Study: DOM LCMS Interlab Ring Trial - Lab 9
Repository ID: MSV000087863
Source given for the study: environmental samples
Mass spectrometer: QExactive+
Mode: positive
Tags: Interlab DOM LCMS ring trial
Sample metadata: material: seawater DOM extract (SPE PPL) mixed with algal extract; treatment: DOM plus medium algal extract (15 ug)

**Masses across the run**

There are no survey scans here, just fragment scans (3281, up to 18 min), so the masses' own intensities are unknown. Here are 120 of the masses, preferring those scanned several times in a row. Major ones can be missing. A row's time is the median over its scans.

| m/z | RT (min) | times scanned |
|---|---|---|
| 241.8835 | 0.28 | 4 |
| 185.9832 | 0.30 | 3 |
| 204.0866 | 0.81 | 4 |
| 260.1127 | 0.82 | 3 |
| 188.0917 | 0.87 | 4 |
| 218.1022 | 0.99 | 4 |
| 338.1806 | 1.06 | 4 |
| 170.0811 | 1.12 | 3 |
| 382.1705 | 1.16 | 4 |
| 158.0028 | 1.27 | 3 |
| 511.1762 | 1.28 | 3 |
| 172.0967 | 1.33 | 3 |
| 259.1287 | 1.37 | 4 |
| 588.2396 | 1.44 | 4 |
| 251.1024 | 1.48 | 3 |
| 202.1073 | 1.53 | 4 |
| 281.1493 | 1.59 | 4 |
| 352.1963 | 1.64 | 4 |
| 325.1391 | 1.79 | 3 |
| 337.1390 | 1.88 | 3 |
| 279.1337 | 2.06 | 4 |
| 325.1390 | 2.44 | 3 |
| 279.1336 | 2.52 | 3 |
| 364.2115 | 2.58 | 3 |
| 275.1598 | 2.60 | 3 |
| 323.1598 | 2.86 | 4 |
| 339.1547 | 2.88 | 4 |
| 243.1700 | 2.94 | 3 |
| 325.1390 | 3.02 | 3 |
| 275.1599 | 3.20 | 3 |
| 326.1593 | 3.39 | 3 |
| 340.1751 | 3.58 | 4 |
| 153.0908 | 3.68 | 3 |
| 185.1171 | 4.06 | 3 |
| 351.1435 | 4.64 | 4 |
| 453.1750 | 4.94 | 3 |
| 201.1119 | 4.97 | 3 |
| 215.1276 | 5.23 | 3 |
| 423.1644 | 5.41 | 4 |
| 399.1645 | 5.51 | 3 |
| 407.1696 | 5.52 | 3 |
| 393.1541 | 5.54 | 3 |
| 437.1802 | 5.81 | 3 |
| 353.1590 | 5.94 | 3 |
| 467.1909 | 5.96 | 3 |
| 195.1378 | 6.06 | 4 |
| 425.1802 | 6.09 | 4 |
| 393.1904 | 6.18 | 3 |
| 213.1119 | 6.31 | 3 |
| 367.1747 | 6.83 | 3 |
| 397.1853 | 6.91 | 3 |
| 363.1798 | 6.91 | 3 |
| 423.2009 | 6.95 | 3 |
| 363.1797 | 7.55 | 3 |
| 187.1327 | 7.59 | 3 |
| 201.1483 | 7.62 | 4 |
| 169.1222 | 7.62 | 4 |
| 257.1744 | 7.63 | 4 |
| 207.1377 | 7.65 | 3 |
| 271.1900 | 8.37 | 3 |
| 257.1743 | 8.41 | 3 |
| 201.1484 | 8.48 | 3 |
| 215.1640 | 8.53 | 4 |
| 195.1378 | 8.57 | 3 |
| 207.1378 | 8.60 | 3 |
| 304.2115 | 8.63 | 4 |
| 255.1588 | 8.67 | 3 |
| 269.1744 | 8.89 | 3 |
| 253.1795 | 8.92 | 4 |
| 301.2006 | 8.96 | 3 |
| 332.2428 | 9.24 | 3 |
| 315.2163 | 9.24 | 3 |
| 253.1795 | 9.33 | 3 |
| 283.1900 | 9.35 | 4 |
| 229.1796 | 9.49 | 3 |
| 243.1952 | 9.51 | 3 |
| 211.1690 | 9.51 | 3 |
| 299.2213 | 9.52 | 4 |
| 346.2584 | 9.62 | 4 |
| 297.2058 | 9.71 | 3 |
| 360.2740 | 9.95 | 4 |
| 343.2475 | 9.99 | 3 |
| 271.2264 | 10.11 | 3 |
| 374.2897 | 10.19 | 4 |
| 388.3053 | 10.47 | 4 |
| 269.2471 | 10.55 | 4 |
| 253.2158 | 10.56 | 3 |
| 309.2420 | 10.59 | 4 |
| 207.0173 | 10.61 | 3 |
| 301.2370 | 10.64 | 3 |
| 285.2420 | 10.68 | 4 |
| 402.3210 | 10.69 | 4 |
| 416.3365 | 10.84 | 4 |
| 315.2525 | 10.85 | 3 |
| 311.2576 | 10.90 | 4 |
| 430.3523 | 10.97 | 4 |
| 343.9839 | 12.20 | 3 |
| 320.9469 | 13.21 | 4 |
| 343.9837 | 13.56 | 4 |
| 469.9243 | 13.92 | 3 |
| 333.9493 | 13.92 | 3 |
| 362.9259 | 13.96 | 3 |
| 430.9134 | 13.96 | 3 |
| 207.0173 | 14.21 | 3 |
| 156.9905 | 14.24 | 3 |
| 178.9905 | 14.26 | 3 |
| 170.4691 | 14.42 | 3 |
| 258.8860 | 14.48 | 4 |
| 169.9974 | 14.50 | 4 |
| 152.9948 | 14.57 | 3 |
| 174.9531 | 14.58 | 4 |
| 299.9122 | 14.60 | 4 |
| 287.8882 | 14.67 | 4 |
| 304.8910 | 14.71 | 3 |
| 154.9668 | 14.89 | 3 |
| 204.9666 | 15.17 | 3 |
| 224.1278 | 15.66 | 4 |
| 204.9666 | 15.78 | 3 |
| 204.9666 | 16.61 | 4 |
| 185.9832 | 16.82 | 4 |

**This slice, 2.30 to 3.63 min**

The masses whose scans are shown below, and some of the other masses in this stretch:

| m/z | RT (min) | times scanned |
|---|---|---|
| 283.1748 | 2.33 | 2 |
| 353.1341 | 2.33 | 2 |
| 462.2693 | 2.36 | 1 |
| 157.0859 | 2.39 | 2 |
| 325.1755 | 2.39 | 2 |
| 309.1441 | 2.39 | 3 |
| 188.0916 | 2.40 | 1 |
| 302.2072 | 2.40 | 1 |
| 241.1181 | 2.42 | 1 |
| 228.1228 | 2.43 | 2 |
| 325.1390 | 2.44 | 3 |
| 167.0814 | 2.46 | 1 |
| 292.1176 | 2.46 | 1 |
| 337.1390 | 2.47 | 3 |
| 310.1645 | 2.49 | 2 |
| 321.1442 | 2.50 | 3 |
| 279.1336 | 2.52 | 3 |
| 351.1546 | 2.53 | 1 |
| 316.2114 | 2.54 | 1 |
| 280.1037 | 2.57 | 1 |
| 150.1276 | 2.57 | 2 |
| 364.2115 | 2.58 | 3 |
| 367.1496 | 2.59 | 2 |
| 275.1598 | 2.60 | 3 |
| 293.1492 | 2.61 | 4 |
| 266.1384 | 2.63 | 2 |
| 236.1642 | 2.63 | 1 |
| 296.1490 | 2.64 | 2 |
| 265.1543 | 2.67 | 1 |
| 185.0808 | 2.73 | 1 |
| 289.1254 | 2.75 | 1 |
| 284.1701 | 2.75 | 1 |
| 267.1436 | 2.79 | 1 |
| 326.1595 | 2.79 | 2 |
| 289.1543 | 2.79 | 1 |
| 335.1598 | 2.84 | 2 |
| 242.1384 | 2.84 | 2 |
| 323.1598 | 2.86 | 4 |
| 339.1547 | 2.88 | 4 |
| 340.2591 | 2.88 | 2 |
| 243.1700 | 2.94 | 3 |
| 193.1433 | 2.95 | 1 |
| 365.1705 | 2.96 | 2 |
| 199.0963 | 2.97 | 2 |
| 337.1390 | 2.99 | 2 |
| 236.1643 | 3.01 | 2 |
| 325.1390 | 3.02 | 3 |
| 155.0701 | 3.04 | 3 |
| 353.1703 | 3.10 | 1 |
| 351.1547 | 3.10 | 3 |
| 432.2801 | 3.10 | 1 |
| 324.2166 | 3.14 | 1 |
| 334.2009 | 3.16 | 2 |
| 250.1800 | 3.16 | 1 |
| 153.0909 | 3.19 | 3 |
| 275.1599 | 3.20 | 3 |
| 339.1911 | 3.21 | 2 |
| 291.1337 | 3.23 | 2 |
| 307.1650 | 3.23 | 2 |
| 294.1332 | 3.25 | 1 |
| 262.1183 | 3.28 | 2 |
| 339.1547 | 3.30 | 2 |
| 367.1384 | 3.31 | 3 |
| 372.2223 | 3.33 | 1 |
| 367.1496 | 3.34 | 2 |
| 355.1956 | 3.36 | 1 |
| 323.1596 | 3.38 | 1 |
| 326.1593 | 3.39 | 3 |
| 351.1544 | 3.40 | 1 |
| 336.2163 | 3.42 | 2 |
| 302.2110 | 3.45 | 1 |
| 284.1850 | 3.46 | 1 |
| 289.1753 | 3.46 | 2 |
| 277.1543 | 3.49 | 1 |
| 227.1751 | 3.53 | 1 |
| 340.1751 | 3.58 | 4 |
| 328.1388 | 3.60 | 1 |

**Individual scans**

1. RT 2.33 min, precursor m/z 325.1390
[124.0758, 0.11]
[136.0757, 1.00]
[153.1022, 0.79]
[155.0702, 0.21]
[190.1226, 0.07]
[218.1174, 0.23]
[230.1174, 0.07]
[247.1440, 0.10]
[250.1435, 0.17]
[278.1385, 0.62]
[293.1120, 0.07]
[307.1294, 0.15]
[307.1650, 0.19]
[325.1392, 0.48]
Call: Peaks explained: 218.1174 C13H16NO2+, 153.1022 C8H13N2O+, 136.0757 C8H10NO+. Composition C15H21N2O6+; not identified further. Confidence 0.99.

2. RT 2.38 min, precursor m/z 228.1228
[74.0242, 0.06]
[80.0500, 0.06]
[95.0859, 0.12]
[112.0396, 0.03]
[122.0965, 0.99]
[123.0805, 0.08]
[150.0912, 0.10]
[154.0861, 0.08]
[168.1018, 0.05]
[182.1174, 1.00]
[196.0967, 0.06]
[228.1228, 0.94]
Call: Fragment formulas: 182.1174 C10H16NO2+, 122.0965 C8H12N+. Likely formula C11H17NO4 ([M+H]+, ion C11H18NO4+). Confidence 0.91. Likely class: Carboxylic acids and derivatives.
Structure candidates for C11H17NO4 [M+H]+, most likely first: C=C(C)C1CNC(C(=O)O)C1CC(=O)OC (in silico): 15% | none of these: 85%

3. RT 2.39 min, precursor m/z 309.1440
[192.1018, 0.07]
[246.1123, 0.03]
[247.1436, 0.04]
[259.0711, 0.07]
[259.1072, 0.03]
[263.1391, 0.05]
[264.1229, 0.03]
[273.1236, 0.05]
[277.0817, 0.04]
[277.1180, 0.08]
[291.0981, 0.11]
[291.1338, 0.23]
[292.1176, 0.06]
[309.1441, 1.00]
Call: Composition C15H21N2O5+; not identified further. Confidence 0.99.

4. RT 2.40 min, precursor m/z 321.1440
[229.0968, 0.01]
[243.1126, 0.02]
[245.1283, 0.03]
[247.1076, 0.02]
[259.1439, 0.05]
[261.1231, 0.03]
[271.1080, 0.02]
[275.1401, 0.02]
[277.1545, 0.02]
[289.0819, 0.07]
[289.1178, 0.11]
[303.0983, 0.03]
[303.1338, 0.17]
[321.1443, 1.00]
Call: Composition C16H21N2O5+; not identified further. Confidence 0.99.

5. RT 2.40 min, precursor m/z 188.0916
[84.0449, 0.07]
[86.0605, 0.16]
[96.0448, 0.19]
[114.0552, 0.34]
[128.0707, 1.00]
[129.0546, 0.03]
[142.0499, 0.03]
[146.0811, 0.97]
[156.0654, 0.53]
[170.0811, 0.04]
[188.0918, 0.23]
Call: Fragments: 156.0654 C7H10NO3+, 146.0811 C6H12NO3+, 128.0707 C6H10NO2+, 114.0552 C5H8NO2+, 96.0448 C5H6NO+, 86.0605 C4H8NO+. Composition C8H14NO4+; not identified further. Confidence 1.00. Likely class: Organooxygen compounds.

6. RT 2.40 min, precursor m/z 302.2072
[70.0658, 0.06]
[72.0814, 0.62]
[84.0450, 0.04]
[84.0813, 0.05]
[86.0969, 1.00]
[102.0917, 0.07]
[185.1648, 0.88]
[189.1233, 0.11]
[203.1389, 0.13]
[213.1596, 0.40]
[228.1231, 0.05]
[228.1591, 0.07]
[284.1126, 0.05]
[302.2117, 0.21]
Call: [M+H]+ of C14H27N3O4; a weak lead is Ile-Val-Ala, CCC(C)C(N)C(=O)NC(C(=O)NC(C)C(=O)O)C(C)C or something close to it. Confidence 0.51.
Structure candidates for C14H27N3O4 [M+H]+, most likely first: Ile-Val-Ala, CCC(C)C(N)C(=O)NC(C(=O)NC(C)C(=O)O)C(C)C: 24% | Val-Ile-Ala, CCC(C)C(NC(=O)C(N)C(C)C)C(=O)NC(C)C(=O)O: 4% | Leu-Val-Ala, CC(C)CC(N)C(=O)NC(C(=O)NC(C)C(=O)O)C(C)C: 3% | none of these: 69%

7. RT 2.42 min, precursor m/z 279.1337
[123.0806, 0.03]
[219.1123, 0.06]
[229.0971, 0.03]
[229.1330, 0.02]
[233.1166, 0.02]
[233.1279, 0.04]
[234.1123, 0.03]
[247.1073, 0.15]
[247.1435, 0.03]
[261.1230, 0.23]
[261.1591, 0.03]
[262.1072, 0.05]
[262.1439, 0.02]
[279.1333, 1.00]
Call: Precursor loses NH3 to 262.1072, H2O to 261.1230, CH4O to 247.1073, C2H4O2 to 219.1123. Fragment formulas: 262.1072 C14H16NO4+, 261.1230 C14H17N2O3+, 234.1123 C13H16NO3+. Ion formula probably C14H19N2O4+. Confidence 0.90.

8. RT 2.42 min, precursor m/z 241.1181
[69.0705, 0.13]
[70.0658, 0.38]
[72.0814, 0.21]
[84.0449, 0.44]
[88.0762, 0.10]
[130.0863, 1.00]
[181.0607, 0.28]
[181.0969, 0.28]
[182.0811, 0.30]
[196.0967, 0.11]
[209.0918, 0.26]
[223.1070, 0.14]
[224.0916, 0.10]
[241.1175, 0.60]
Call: Peaks explained: 182.0811 C9H12NO3+, 181.0969 C9H13N2O2+, 181.0607 C8H9N2O3+, 130.0863 C6H12NO2+, 84.0449 C4H6NO+, 70.0658 C4H8N+. Composition C11H17N2O4+; not identified further. Confidence 1.00. Likely class: Carboxylic acids and derivatives. Possibly formed in the source.

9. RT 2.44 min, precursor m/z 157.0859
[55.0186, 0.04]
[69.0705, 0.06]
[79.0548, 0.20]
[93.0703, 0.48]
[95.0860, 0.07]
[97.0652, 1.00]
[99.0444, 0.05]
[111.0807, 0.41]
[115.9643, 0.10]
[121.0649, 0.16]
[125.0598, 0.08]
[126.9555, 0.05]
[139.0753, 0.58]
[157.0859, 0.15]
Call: Assigned product ions: 139.0753 C8H11O2+, 97.0652 C6H9O+. Composition C8H13O3+; not identified further. Confidence 1.00.

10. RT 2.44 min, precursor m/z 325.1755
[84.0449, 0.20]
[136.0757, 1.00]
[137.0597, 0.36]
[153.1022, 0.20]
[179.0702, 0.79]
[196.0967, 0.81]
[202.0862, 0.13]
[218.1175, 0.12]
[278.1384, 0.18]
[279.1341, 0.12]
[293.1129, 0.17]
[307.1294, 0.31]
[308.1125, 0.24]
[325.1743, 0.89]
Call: Precursor loses C2H6O to 279.1341. By mass alone: 153.1022 C8H13N2O+, 136.0757 C8H10NO+, 84.0449 C4H6NO+. Possible markers: 136.0757 (tyrosine immonium), 84.0449 (glutamate or glutamine fragment). Tentative formulas, best first: C16H25N2O5+, score 0.94. The first would be C16H24N2O5 as [M+H]+. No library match.

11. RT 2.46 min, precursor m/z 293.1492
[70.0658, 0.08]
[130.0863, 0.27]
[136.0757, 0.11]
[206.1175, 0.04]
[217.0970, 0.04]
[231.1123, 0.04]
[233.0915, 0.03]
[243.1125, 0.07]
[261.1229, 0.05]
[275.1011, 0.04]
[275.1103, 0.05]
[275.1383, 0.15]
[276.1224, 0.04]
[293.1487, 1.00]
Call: Precursor loses CH4O to 261.1229. Likely formula C15H20N2O4 ([M+H]+, ion C15H21N2O4+). Confidence 0.74. Likely class: Carboxylic acids and derivatives.

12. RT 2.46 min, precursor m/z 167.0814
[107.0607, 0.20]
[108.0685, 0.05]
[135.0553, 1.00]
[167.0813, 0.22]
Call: Likely formula C8H10N2O2 ([M+H]+, ion C8H11N2O2+). Confidence 0.99.

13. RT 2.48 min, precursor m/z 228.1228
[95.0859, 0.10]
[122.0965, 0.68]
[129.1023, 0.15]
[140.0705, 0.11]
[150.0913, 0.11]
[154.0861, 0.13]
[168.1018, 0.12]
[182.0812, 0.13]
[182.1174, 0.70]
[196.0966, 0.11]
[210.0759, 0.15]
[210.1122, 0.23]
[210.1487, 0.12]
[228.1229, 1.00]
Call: Precursor loses H2O to 210.1122, CH2O2 to 182.1174, C2H6O to 182.0812, C2H4O2 to 168.1018. Likely formula C11H17NO4 ([M+H]+, ion C11H18NO4+). Confidence 0.88.

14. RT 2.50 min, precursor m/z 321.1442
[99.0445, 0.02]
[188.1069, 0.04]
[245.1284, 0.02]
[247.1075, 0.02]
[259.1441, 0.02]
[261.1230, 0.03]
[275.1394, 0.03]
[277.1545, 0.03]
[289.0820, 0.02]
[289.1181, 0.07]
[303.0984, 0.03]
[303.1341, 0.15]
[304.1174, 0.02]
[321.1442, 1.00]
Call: Precursor loses H2O to 303.1341, CH4O to 289.1181, CO2 to 277.1545, CH2O2 to 275.1394. Ion formula probably C16H21N2O5+. Confidence 0.88.
Structure candidates, most likely first: Pyriferine b, C=C1CCC(OC)C(=O)C1=C(O)C1(C)NC(=O)CCC(N)C(=O)O1 as [M+H-H2O]+: 26% | CC1CCC2C(OC(=O)C23CCN=N3)C(C)(O)C12C=CC(=O)O2 as [M+H]+: 6% | none of these: 68%

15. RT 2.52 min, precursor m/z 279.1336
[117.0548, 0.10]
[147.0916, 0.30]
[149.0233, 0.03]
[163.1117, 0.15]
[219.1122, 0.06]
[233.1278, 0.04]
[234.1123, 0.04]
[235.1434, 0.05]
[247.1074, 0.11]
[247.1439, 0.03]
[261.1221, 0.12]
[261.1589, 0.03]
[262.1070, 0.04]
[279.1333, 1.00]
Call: Precursor loses CH4O to 247.1074, CO2 to 235.1434, C2H4O2 to 219.1122, C5H8O4 to 147.0916. Ion formula probably C14H19N2O4+. Possibly formed in the source. Confidence 0.87.

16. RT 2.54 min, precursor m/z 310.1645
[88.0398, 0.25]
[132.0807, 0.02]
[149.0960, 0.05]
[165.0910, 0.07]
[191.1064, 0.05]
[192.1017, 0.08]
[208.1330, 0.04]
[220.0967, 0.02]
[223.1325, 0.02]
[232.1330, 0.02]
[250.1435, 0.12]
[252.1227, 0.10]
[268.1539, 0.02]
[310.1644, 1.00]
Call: Composition C16H24NO5+; not identified further. Confidence 1.00.

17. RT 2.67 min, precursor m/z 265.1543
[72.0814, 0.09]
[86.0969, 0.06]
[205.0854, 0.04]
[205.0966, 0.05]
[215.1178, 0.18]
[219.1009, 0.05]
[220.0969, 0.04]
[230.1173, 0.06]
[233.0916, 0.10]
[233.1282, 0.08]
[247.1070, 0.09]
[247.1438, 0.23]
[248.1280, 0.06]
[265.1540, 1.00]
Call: Precursor loses NH3 to 248.1280, H2O to 247.1438, CH4O to 233.1282, H2O + NH3 to 230.1173. Assigned product ions: 247.1438 C14H19N2O2+, 233.1282 C13H17N2O2+, 215.1178 C13H15N2O+, 72.0814 C4H10N+. Likely formula C14H20N2O3 ([M+H]+, ion C14H21N2O3+). Confidence 0.84.
Structure candidates for C14H20N2O3 [M+H]+, most likely first: Feruloylputrescine, COc1cc(C=CC(=O)NCCCCN)ccc1O: 27% | CC(=O)OC(C(=O)NCCCCN)c1ccccc1 (in silico): 5% | N-(3-aminopropyl)-3-(3,4-dimethoxyphenyl)prop-2-enamide, COc1ccc(C=CC(=O)NCCCN)cc1OC: 4% | none of these: 64%

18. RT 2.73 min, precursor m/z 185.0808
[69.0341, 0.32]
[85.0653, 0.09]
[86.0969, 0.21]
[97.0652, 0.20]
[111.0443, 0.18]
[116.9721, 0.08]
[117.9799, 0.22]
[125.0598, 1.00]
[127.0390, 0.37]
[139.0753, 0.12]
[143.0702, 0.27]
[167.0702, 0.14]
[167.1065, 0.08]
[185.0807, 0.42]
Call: Precursor loses H2O to 167.0702, C2H2O to 143.0702, CH2O2 to 139.0753, C2H4O2 to 125.0598. By mass alone: 143.0702 C7H11O3+, 127.0390 C6H7O3+, 125.0598 C7H9O2+, 111.0443 C6H7O2+, 97.0652 C6H9O+. No formula scored well. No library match.

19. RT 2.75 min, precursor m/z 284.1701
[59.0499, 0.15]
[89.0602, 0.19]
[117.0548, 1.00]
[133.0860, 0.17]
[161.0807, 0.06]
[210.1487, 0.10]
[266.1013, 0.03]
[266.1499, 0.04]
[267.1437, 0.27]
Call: Precursor loses NH3 to 267.1437. [M+NH4]+ of C11H22O7; best candidate, uncertain: COC(=O)COCCOCCOCCOCCO. Confidence 0.68. Likely class: Carboxylic acids and derivatives.
Structure candidates for C11H22O7 [M+NH4]+, most likely first: COC(=O)COCCOCCOCCOCCO: 68% | none of these: 32%

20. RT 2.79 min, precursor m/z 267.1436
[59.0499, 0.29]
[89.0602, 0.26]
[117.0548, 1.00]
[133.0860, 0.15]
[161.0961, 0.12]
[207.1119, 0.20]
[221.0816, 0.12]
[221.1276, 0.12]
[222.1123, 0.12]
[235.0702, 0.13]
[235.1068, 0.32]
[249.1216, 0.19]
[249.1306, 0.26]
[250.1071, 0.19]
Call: Comes out with scan 19, and the two masses fit one molecule, C11H22O7, as [M+NH4]+ there and [M+H]+ here. That would make the ion C11H23O7+.

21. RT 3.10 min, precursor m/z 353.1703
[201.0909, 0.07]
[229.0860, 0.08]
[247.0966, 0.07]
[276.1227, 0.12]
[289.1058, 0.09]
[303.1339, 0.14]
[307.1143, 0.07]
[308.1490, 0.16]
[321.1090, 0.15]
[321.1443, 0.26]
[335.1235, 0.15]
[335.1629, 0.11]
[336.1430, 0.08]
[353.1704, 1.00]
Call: Precursor loses CH4O to 321.1443, CH3NO to 308.1490. No formula scored well. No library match.

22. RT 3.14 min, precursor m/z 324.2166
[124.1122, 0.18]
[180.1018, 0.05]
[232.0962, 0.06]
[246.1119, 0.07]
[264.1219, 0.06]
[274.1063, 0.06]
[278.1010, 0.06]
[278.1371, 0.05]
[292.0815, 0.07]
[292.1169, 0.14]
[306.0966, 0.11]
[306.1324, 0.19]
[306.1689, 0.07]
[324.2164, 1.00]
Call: Fragment formulas: 180.1018 C10H14NO2+, 124.1122 C8H14N+. Likely formula C18H29NO4 ([M+H]+, ion C18H30NO4+).

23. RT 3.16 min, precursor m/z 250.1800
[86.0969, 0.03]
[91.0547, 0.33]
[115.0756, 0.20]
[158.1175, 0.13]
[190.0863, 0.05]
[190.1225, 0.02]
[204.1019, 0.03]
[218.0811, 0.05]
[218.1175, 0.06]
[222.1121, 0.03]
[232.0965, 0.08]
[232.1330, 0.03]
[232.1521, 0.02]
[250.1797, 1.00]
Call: Peaks explained: 158.1175 C8H16NO2+, 115.0756 C6H11O2+, 91.0547 C7H7+. Likely formula C15H24NO2 ([M]+, ion C15H24NO2+). Confidence 0.72.
Structure candidates for C15H24NO2 [M]+, most likely first: COC(=O)CCCC[N+](C)(C)Cc1ccccc1 (in silico): 8% | C[N+](C)(CCCCCC(=O)O)Cc1ccccc1 (in silico): 3% | benzyl-dimethyl-(3-propanoyloxypropyl)azanium, CCC(=O)OCCC[N+](C)(C)Cc1ccccc1: 3% | none of these: 86%

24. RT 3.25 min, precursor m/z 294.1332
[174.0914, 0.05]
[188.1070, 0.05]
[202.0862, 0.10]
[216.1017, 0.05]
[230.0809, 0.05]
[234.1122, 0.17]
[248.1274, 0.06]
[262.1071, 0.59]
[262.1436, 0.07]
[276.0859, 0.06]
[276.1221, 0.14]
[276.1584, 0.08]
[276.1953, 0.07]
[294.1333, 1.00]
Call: Precursor loses CH4O to 262.1071, C2H4O2 to 234.1122. Likely formula C15H19NO5 ([M+H]+, ion C15H20NO5+). Confidence 0.82.

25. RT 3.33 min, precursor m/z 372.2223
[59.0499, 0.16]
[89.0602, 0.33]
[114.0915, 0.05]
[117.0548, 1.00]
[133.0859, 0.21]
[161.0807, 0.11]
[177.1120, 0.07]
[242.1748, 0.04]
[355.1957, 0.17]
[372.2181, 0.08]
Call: Assigned product ions: 177.1120 C8H17O4+, 161.0807 C7H13O4+, 133.0859 C6H13O3+, 117.0548 C5H9O3+, 89.0602 C4H9O2+, 59.0499 C3H7O+. [M+NH4]+ of C15H30O9, probably COC(=O)COCCOCCOCCOCCOCCOCCO. Confidence 0.73. Likely class: Carboxylic acids and derivatives.
Structure candidates for C15H30O9 [M+NH4]+, most likely first: COC(=O)COCCOCCOCCOCCOCCOCCO: 73% | O=C(O)CCOCCOCCOCCOCCOCCOCCO: 5% | none of these: 22%

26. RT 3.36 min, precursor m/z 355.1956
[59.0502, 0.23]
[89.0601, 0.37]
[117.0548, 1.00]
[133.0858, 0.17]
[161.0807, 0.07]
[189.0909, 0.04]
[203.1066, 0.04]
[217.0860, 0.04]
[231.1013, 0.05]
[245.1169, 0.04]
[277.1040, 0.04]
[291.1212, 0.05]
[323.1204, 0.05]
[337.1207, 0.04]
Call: Appears at about the same time as scan 25, and together they fit one molecule, C15H30O9, as [M+NH4]+ there and [M+H]+ here. Assigned ions: 117.0548 C5H9O3+, 89.0601 C4H9O2+, 59.0502 C3H7O+. [M+H]+ of C15H30O9; a weak lead is COC(=O)COCCOCCOCCOCCOCCOCCO or something close to it. Confidence 0.51. Likely class: Carboxylic acids and derivatives.
Structure candidates for C15H30O9 [M+H]+, most likely first: COC(=O)COCCOCCOCCOCCOCCOCCO: 27% | none of these: 73%

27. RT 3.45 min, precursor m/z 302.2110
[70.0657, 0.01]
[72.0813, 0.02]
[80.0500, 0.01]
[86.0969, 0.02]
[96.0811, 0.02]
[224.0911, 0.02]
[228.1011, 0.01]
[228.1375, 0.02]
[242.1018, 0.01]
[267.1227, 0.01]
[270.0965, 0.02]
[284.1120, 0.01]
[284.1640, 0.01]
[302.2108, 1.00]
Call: Assigned ions: 96.0811 C6H10N+, 86.0969 C5H12N+. Ion formula probably C19H28NO2+.

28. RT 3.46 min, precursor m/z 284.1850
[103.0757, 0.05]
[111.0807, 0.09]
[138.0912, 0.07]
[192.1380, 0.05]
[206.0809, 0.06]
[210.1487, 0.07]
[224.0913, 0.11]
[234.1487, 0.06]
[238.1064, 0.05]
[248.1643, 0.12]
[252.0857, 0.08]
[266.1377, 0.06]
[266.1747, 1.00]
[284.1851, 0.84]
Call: Precursor loses H2O to 266.1747, 2 H2O to 248.1643. Peaks explained: 248.1643 C15H22NO2+, 210.1487 C12H20NO2+, 138.0912 C8H12NO+, 111.0807 C7H11O+. Composition C15H26NO4+; not identified further.

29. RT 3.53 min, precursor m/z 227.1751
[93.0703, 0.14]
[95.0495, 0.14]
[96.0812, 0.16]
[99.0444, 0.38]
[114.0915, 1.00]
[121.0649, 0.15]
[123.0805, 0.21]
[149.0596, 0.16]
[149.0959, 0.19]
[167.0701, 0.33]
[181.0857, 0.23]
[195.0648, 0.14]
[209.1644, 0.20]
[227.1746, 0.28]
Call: Precursor loses H2O to 209.1644. Ion formula probably C12H23N2O2+. Confidence 0.81.

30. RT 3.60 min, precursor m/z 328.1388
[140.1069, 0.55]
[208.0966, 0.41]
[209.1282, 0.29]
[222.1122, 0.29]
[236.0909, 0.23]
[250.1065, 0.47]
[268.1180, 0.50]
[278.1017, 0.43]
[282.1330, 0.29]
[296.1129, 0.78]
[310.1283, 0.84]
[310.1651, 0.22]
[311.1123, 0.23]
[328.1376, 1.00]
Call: Precursor loses NH3 to 311.1123, H2O to 310.1283, CH4O to 296.1129, C2H4O2 to 268.1180. Assigned product ions: 310.1283 C15H20NO6+, 296.1129 C14H18NO6+, 140.1069 C8H14NO+. Likely formula C15H21NO7 ([M+H]+, ion C15H22NO7+). Confidence 0.84.

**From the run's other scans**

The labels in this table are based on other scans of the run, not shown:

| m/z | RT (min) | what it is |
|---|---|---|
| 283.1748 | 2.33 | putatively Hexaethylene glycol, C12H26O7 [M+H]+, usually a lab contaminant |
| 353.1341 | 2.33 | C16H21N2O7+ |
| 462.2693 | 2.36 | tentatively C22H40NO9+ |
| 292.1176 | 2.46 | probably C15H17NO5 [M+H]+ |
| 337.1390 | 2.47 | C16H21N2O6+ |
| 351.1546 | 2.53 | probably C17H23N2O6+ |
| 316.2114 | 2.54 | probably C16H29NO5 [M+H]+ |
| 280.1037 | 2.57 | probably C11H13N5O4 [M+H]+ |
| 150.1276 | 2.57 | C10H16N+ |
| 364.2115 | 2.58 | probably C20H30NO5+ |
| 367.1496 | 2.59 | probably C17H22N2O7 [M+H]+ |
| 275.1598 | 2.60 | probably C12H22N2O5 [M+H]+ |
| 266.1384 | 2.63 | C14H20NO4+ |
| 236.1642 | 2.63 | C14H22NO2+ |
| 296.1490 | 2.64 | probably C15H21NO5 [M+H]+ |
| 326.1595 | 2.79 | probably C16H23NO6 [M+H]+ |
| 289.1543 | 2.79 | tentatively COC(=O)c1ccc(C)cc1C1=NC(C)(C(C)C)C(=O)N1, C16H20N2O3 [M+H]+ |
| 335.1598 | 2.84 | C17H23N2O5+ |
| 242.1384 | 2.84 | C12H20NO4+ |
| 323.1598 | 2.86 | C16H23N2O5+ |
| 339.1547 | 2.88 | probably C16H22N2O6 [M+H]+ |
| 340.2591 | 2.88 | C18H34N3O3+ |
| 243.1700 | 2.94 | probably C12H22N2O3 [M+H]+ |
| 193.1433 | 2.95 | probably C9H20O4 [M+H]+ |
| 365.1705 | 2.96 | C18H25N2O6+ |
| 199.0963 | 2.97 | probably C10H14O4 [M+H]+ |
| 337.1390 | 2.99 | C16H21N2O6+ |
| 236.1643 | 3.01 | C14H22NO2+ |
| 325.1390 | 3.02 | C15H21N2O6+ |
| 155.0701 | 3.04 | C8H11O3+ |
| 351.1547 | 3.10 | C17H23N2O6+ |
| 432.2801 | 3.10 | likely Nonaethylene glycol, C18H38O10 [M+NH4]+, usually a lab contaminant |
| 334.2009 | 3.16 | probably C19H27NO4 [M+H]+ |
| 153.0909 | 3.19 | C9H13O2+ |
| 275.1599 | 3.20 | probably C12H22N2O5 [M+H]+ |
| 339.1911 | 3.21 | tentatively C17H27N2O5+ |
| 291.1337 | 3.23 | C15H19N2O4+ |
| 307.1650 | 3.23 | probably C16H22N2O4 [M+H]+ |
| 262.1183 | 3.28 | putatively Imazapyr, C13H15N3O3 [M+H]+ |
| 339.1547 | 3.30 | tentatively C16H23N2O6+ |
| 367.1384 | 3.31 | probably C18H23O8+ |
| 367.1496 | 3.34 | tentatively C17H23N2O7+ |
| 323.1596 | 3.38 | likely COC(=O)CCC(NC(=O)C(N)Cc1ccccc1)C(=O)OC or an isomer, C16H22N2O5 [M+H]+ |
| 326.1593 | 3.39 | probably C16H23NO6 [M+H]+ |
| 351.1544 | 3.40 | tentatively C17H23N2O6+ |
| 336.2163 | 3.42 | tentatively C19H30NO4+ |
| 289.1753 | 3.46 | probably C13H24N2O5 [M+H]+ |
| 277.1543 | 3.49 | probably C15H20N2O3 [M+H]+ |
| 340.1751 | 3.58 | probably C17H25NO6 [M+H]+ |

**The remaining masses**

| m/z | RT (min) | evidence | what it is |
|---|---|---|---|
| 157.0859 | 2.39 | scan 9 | C8H13O3+ |
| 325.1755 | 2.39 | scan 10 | unknown |
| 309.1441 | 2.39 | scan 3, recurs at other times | C15H21N2O5+ (perhaps background, or a peak's tail) |
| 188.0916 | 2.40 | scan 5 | C8H14NO4+ |
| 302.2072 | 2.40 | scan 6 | tentatively Ile-Val-Ala or an isomer, C14H27N3O4 [M+H]+ |
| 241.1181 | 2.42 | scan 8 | C11H17N2O4+ |
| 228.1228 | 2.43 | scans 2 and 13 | probably C11H17NO4 [M+H]+ |
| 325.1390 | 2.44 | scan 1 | C15H21N2O6+ |
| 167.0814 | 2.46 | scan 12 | probably C8H10N2O2 [M+H]+ |
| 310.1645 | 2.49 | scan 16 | C16H24NO5+ |
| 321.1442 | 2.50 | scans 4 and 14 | C16H21N2O5+ |
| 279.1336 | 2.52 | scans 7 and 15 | tentatively C14H19N2O4+ |
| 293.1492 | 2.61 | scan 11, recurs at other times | probably C15H20N2O4 [M+H]+ (perhaps background, or a peak's tail) |
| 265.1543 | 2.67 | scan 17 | probably C14H20N2O3 [M+H]+ |
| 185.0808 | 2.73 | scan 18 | unknown |
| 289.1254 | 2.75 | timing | probably [M+Na]+ of the molecule that gives 284.1701 (tentatively COC(=O)COCCOCCOCCOCCO), usually a lab contaminant |
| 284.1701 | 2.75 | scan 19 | tentatively COC(=O)COCCOCCOCCOCCO, C11H22O7 [M+NH4]+, usually a lab contaminant |
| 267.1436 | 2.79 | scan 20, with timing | probably [M+H]+ of the molecule that gives 284.1701 (tentatively COC(=O)COCCOCCOCCOCCO), usually a lab contaminant |
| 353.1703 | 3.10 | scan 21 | unknown |
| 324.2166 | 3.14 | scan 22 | probably C18H29NO4 [M+H]+ |
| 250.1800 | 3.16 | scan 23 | probably C15H24NO2 [M]+ |
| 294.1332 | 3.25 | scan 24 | probably C15H19NO5 [M+H]+ |
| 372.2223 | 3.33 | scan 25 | likely COC(=O)COCCOCCOCCOCCOCCOCCO, C15H30O9 [M+NH4]+, usually a lab contaminant |
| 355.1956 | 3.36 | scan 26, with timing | probably [M+H]+ of the molecule that gives 372.2223 (likely COC(=O)COCCOCCOCCOCCOCCOCCO), usually a lab contaminant |
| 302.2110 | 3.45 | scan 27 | tentatively C19H28NO2+ |
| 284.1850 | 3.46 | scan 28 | probably C15H26NO4+ |
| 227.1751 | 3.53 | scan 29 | tentatively C12H23N2O2+ |
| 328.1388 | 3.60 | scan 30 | probably C15H21NO7 [M+H]+ |

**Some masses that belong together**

- At 2.75 min, 3 masses probably come from one molecule, tentatively COC(=O)COCCOCCOCCOCCO (C11H22O7), usually a lab contaminant: 284.1701 [M+NH4]+, 267.1436 [M+H]+ and 289.1254 [M+Na]+.
- At 3.33 min, 2 masses probably come from one molecule, likely COC(=O)COCCOCCOCCOCCOCCOCCO (C15H30O9), usually a lab contaminant: 372.2223 [M+NH4]+ and 355.1956 [M+H]+.